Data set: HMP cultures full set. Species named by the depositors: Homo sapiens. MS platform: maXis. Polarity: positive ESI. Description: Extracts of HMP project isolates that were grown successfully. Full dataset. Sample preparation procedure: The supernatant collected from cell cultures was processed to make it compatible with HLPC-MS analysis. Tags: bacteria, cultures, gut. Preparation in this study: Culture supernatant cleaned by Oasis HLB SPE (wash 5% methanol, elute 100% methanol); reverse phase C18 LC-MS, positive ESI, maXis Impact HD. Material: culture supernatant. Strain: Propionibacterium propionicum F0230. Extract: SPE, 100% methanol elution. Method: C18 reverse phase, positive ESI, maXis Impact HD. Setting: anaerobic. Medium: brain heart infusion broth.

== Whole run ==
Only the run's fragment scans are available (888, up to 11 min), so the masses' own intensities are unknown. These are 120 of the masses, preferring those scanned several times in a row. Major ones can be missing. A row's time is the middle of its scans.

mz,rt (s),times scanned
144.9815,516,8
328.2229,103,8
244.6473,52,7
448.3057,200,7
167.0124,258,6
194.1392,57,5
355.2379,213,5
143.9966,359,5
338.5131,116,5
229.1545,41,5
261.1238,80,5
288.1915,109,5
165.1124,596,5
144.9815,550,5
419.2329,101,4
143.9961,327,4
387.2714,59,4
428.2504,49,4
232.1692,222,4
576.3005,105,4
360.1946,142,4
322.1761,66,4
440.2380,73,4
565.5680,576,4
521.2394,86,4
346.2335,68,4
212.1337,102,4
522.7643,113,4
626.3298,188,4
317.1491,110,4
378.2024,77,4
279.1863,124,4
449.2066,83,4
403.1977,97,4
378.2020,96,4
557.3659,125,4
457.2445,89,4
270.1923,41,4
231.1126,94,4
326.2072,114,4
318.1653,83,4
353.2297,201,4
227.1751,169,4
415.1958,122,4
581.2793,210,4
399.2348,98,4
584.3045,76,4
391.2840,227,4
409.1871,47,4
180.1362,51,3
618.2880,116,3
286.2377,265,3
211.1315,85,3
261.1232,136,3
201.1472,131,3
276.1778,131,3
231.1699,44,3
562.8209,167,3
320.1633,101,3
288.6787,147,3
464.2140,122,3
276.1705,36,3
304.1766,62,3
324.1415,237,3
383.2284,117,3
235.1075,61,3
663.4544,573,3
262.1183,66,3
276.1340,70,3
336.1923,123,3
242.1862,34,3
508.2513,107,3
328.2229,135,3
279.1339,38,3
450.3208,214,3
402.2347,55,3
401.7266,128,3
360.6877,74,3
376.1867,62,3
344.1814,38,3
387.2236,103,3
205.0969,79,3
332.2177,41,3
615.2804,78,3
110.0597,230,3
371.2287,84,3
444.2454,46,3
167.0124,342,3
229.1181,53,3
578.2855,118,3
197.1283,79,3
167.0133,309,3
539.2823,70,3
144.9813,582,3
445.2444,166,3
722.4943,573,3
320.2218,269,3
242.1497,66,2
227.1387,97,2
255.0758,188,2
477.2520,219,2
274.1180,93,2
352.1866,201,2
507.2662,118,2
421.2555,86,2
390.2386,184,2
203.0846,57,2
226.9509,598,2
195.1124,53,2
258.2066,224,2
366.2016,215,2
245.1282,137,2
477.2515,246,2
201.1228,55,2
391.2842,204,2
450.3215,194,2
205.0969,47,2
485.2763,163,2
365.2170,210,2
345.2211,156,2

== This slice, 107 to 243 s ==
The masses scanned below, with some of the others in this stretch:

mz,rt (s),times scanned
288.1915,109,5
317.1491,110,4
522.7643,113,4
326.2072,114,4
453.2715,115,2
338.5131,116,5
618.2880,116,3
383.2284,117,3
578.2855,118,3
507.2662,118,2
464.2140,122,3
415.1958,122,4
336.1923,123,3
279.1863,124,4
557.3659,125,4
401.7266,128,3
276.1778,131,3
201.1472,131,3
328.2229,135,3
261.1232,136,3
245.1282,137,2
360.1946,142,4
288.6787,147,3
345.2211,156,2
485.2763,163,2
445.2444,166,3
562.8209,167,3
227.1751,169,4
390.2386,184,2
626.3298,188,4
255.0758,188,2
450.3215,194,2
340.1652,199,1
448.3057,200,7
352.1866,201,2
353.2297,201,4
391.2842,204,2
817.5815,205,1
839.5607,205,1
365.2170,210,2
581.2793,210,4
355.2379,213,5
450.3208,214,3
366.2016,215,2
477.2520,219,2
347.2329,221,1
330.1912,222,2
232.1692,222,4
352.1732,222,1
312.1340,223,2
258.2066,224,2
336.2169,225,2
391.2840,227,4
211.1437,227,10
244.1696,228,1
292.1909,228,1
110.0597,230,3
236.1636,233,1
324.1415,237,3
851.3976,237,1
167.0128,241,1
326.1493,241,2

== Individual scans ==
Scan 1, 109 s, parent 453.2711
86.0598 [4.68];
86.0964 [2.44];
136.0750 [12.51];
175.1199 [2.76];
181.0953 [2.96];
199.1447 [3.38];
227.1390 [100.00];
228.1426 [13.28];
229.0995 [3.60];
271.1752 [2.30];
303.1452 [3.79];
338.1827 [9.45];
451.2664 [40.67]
Best ion formula, uncertain: C22H37N4O6+. This ion alone may not settle the call.

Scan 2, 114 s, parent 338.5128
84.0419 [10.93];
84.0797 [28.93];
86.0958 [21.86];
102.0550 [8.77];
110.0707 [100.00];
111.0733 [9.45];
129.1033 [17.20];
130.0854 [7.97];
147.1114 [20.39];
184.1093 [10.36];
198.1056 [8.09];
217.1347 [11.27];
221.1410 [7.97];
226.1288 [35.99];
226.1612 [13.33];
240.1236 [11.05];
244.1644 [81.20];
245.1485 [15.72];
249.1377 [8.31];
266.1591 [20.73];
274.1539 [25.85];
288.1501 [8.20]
Small ions: 110.0707 C5H8N3+, 102.0550 C4H8NO2+, 86.0958 C5H12N+.

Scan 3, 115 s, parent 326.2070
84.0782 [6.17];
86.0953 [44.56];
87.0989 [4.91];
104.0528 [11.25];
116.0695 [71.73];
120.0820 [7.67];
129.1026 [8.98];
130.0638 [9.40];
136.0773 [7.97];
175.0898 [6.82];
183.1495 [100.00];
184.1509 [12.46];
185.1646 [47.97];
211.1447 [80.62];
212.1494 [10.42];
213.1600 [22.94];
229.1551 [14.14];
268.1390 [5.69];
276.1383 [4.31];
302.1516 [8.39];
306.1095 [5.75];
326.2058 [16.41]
Ion C16H28N3O4+, likely [M+H]+ of C16H27N3O4; structure open. This scan alone may not settle the call.
Candidates for C16H27N3O4 [M+H]+, with the chance of each: 14% Pro-Leu-Pro, CC(C)CC(NC(=O)C1CCCN1)C(=O)N1CCCC1C(=O)O | 13% Leu-Pro-Pro, CC(C)CC(N)C(=O)N1CCCC1C(=O)N1CCCC1C(=O)O | 9% Pro-Ile-Pro, CCC(C)C(NC(=O)C1CCCN1)C(=O)N1CCCC1C(=O)O | 64% something else

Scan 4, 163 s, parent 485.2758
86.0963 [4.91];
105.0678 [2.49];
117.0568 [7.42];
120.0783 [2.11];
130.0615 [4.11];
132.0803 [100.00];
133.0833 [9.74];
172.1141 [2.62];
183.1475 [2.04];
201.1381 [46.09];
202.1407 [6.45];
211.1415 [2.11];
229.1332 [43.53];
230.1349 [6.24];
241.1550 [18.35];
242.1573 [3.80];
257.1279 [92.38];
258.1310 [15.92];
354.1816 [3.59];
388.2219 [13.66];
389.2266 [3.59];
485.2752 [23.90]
Ion C26H37N4O5+, likely [M+H]+ of C26H36N4O5; structure open. Likely class: Carboxylic acids and derivatives.

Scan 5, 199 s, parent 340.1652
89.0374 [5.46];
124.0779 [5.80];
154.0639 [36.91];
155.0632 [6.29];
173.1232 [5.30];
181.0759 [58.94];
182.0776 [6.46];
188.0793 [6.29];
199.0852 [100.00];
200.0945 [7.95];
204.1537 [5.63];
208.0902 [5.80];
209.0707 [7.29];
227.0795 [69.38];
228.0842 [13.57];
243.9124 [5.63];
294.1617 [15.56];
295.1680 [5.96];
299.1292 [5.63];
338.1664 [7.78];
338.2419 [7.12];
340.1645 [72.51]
Assigned ions: 199.0852 C12H11N2O+, 181.0759 C12H9N2+. Ion C19H22N3O3+, likely [M+H]+ of C19H21N3O3; structure open.

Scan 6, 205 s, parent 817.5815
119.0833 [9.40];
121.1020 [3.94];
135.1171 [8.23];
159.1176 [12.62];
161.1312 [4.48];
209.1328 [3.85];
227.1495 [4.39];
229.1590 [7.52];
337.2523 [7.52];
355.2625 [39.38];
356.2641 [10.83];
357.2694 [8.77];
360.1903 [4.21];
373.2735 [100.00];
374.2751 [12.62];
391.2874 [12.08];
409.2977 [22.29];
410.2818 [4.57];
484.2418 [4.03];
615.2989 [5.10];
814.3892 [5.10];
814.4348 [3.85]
Assigned ions: 373.2735 C24H37O3+, 355.2625 C24H35O2+, 337.2523 C24H33O+, 161.1312 C12H17+, 135.1171 C10H15+. The ion is C48H81O10+.

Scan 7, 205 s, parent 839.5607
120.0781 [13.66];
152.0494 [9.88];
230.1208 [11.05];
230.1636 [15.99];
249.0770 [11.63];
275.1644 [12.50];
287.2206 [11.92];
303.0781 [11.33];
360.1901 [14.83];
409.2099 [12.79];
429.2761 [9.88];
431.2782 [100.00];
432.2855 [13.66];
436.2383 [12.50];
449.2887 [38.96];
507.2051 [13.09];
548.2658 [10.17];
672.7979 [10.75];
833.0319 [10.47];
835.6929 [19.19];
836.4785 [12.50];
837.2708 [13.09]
The ion is C48H80NaO10+. This ion alone may not settle the call.

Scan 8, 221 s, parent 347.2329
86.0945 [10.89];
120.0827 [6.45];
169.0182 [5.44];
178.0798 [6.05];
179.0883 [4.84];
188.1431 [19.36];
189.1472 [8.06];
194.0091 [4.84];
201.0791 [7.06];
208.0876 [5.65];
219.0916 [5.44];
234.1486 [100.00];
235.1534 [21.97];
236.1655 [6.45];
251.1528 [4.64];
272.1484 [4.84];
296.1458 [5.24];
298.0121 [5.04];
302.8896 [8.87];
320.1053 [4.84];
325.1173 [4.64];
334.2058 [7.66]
Ion C20H31N2O3+, likely [M+H]+ of C20H30N2O3; structure open.

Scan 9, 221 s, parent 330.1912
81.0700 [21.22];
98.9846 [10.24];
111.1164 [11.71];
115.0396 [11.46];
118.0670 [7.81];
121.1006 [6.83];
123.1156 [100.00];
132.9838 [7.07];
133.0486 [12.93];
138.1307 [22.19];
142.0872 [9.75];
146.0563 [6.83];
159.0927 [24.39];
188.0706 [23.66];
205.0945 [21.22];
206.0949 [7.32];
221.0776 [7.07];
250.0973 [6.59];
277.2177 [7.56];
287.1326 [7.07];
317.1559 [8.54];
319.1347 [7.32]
Best ion formula, uncertain: C16H28NO6+.

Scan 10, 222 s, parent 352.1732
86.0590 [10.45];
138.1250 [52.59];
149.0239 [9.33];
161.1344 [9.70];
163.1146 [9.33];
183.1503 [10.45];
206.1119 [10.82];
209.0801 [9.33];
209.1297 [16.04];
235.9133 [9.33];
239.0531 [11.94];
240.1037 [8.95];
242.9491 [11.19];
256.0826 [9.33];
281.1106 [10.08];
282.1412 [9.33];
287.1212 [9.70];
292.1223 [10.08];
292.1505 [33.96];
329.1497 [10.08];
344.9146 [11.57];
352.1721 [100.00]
The ion is C16H27NNaO6+. This ion alone may not settle the call.

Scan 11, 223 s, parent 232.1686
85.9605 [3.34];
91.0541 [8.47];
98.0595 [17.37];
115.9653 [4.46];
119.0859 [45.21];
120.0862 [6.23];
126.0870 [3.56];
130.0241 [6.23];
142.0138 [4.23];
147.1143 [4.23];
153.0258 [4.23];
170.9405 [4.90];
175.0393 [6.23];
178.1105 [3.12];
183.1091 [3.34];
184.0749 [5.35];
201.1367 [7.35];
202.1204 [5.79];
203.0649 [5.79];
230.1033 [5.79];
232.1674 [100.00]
Best ion formula, uncertain: C15H22NO+.

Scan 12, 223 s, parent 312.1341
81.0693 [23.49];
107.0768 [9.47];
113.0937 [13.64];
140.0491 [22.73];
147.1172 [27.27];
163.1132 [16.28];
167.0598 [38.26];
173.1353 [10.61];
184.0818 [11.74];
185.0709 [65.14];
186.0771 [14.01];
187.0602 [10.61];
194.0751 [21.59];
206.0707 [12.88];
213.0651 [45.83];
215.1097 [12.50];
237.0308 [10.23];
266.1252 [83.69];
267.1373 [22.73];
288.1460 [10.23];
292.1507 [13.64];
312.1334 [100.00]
Ion C17H18N3O3+, likely [M+H]+ of C17H17N3O3; structure open.

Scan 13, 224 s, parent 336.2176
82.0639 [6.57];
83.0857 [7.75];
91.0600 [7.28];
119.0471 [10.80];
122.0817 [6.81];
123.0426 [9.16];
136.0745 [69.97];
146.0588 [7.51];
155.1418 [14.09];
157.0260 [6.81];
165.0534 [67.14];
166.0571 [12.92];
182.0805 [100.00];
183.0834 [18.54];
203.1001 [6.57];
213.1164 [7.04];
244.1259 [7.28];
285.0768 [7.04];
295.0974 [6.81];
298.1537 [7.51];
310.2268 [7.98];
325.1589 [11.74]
Likely C10:0 N-Acyl Tyrosine, CCCCCCCCCC(=O)NC(Cc1ccc(O)cc1)C(=O)O or a close isomer (C19H29NO4, [M+H]+).

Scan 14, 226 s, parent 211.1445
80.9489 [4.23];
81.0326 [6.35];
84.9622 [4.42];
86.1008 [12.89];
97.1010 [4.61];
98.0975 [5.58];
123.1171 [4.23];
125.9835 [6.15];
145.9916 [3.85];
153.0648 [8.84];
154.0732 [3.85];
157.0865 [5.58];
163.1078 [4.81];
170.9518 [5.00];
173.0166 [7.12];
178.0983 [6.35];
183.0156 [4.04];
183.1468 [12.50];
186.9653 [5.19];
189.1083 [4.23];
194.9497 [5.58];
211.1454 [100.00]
Small ions: 123.1171 C9H15+, 97.1010 C7H13+.

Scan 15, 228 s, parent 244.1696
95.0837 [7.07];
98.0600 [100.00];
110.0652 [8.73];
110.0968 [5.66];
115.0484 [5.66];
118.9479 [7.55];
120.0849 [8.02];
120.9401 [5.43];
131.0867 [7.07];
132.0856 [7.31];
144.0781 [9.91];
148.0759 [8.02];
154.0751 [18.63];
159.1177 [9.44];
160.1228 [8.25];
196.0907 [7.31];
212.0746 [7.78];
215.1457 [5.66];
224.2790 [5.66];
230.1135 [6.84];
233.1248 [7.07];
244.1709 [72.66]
Candidate ion formulas, none certain: C16H22NO+ 0.11. Small ions: 98.0600 C5H8NO+.

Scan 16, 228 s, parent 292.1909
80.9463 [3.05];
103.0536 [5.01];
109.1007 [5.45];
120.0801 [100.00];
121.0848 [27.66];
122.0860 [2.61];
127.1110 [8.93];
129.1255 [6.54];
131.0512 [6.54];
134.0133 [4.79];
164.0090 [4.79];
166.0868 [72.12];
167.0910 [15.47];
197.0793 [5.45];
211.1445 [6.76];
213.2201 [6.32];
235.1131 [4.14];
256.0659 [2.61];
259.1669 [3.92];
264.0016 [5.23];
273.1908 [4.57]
The ion is C17H26NO3+. This scan alone may not settle the call.

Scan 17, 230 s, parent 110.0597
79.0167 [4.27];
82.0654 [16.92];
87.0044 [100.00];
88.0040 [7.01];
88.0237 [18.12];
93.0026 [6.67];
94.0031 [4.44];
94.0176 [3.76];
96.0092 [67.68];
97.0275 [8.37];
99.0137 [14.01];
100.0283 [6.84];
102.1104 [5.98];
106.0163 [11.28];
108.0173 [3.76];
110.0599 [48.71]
Best ion formula, uncertain: C6H8NO+. May be an in-source fragment. Much of the strong signal is not assigned to this ion.

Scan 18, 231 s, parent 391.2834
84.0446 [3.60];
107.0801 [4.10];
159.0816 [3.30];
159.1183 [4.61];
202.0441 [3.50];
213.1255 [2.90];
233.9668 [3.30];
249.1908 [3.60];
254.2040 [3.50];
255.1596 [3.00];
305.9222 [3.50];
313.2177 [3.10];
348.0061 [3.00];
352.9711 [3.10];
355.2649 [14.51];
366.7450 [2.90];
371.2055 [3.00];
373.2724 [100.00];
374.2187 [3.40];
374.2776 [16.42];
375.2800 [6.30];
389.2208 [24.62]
Ion C24H39O4+, likely [M+H]+ of C24H38O4; structure open.

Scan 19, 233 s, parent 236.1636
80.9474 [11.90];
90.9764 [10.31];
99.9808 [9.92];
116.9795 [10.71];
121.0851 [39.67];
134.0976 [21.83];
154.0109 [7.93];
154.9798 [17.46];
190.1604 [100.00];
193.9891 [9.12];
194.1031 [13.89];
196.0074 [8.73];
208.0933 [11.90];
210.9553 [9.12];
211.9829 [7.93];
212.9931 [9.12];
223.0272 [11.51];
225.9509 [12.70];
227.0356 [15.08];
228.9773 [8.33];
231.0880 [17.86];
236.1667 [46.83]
The ion is C14H22NO2+. This scan alone may not settle the call. Much of the strong signal is not assigned to this ion.

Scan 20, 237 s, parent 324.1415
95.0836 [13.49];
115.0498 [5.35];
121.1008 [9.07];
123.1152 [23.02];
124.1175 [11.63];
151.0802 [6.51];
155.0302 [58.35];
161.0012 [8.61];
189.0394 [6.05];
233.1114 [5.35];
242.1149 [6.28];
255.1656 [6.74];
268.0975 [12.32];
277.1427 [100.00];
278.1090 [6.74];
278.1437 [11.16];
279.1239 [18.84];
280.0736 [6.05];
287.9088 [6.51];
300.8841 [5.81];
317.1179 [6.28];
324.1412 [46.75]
The ion is C14H23NNaO6+. This scan alone may not settle the call.

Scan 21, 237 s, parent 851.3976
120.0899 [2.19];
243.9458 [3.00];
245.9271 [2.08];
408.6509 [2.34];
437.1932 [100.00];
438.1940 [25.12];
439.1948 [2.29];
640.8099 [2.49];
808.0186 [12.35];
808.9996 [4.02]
Best ion formula, uncertain: C48H60NaO12+. This scan alone may not settle the call.

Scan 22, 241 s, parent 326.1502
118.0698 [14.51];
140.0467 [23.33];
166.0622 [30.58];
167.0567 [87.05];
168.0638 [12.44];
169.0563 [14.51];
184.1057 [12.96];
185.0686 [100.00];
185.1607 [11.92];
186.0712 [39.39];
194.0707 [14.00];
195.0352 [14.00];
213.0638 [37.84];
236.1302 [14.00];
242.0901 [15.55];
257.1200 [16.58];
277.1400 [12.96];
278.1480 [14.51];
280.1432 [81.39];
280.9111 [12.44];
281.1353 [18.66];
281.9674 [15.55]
Losses from the precursor: CH2O2 to 280.1432.

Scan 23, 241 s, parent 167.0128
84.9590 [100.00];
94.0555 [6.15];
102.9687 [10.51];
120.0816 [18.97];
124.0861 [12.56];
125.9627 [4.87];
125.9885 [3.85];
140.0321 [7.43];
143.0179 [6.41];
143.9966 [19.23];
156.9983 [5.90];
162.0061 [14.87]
Reads as inorganic or metal-containing ion.

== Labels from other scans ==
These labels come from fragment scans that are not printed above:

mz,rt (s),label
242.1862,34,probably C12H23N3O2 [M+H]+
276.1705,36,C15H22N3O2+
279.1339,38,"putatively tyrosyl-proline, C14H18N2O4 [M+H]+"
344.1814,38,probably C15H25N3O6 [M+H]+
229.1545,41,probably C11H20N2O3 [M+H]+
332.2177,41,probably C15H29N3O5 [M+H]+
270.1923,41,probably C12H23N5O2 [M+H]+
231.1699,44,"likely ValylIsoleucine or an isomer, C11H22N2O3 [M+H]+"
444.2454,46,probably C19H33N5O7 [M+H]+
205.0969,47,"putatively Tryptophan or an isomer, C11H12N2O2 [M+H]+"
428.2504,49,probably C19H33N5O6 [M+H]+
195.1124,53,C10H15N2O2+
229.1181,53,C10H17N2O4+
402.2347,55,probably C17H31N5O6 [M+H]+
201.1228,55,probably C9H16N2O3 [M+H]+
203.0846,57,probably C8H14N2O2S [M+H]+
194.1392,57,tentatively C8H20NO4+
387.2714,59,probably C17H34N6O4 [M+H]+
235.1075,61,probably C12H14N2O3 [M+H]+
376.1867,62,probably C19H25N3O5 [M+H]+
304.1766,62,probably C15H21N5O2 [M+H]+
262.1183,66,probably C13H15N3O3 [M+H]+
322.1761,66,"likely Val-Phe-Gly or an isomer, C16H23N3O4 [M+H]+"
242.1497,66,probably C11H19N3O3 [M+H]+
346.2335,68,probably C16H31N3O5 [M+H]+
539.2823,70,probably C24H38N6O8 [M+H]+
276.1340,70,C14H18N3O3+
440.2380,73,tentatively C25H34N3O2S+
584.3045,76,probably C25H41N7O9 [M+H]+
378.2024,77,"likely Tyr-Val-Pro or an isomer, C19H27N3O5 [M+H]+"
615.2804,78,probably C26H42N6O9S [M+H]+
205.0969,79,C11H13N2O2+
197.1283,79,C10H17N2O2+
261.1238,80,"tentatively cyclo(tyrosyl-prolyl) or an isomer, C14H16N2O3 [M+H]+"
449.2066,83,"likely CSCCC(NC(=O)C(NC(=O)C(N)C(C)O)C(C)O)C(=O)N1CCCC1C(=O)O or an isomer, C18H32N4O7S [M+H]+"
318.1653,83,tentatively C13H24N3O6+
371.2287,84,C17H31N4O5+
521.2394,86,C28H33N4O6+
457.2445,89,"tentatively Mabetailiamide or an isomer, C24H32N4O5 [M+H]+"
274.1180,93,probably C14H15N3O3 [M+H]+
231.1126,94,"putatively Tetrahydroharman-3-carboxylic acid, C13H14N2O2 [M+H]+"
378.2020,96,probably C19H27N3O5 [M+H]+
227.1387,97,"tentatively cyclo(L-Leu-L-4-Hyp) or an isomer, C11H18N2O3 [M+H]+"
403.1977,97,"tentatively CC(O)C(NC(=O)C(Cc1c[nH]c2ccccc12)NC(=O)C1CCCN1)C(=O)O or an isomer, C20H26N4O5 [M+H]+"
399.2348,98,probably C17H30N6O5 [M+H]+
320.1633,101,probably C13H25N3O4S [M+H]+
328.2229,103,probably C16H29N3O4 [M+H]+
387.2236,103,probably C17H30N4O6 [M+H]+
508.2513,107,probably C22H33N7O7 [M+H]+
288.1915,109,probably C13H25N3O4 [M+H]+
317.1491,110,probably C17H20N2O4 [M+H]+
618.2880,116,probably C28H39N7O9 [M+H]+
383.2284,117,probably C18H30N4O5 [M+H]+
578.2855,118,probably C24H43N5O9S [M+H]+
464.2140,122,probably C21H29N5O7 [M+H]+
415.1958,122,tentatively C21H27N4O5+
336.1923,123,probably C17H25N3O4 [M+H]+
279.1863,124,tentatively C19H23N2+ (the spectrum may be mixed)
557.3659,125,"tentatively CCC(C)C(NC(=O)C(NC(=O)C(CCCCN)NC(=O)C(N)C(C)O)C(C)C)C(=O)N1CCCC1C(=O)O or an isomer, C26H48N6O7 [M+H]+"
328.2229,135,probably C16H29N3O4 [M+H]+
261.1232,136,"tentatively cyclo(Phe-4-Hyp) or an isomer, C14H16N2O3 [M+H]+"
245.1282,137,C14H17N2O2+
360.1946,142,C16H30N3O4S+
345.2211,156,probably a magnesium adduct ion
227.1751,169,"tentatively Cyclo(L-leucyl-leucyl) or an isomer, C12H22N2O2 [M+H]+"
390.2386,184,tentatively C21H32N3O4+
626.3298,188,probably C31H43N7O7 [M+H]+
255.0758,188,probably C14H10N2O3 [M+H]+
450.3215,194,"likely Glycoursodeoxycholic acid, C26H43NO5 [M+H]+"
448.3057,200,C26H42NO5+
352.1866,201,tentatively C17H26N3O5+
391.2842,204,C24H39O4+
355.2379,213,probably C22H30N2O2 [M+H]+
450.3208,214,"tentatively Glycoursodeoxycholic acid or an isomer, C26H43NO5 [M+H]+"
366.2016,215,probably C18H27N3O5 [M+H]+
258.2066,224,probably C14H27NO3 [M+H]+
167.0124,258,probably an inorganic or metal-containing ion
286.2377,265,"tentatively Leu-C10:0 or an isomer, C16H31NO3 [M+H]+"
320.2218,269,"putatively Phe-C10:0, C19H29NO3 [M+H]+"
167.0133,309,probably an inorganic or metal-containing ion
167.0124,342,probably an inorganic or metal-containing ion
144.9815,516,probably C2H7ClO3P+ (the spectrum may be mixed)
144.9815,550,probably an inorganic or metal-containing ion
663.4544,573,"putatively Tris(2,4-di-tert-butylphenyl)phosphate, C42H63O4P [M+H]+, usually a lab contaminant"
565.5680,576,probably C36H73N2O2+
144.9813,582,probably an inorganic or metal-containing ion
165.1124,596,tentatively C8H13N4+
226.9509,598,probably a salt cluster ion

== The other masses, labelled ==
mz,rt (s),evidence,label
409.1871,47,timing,probably [2M+H]+ of the molecule that gives 205.0969 (putatively Tryptophan or an isomer)
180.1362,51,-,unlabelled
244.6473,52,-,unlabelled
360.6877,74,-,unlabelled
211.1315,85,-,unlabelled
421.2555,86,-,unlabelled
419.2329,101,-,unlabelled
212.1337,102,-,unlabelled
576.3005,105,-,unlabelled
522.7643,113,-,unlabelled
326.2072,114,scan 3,probably C16H27N3O4 [M+H]+
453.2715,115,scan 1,tentatively C22H37N4O6+
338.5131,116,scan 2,unlabelled
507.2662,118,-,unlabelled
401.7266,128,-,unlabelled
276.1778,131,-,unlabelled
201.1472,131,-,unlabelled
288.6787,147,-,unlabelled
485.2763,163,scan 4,probably C26H36N4O5 [M+H]+
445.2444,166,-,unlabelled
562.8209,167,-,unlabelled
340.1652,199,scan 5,probably C19H21N3O3 [M+H]+
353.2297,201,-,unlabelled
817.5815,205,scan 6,C48H81O10+
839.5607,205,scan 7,probably C48H80NaO10+
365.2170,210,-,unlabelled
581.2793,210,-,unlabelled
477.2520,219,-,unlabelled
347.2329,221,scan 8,probably C20H30N2O3 [M+H]+
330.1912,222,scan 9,tentatively C16H28NO6+
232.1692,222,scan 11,tentatively C15H22NO+
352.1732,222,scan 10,probably C16H27NNaO6+
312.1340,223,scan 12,probably C17H17N3O3 [M+H]+
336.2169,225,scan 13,"likely C10:0 N-Acyl Tyrosine or an isomer, C19H29NO4 [M+H]+"
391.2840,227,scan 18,probably C24H38O4 [M+H]+
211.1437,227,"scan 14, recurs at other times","unlabelled (perhaps background, or a peak's tail)"
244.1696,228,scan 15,unlabelled
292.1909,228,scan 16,probably C17H26NO3+
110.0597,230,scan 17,tentatively C6H8NO+ (the spectrum may be mixed)
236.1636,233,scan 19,probably C14H22NO2+ (the spectrum may be mixed)
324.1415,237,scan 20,probably C14H23NNaO6+
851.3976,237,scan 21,tentatively C48H60NaO12+
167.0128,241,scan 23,probably an inorganic or metal-containing ion
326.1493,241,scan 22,unlabelled
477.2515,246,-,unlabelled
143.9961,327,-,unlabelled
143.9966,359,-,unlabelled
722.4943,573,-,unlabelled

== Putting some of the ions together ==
- At 47 s, 2 masses probably come from one molecule, putatively Tryptophan or an isomer (C11H12N2O2): 205.0969 [M+H]+ and 409.1871 [2M+H]+.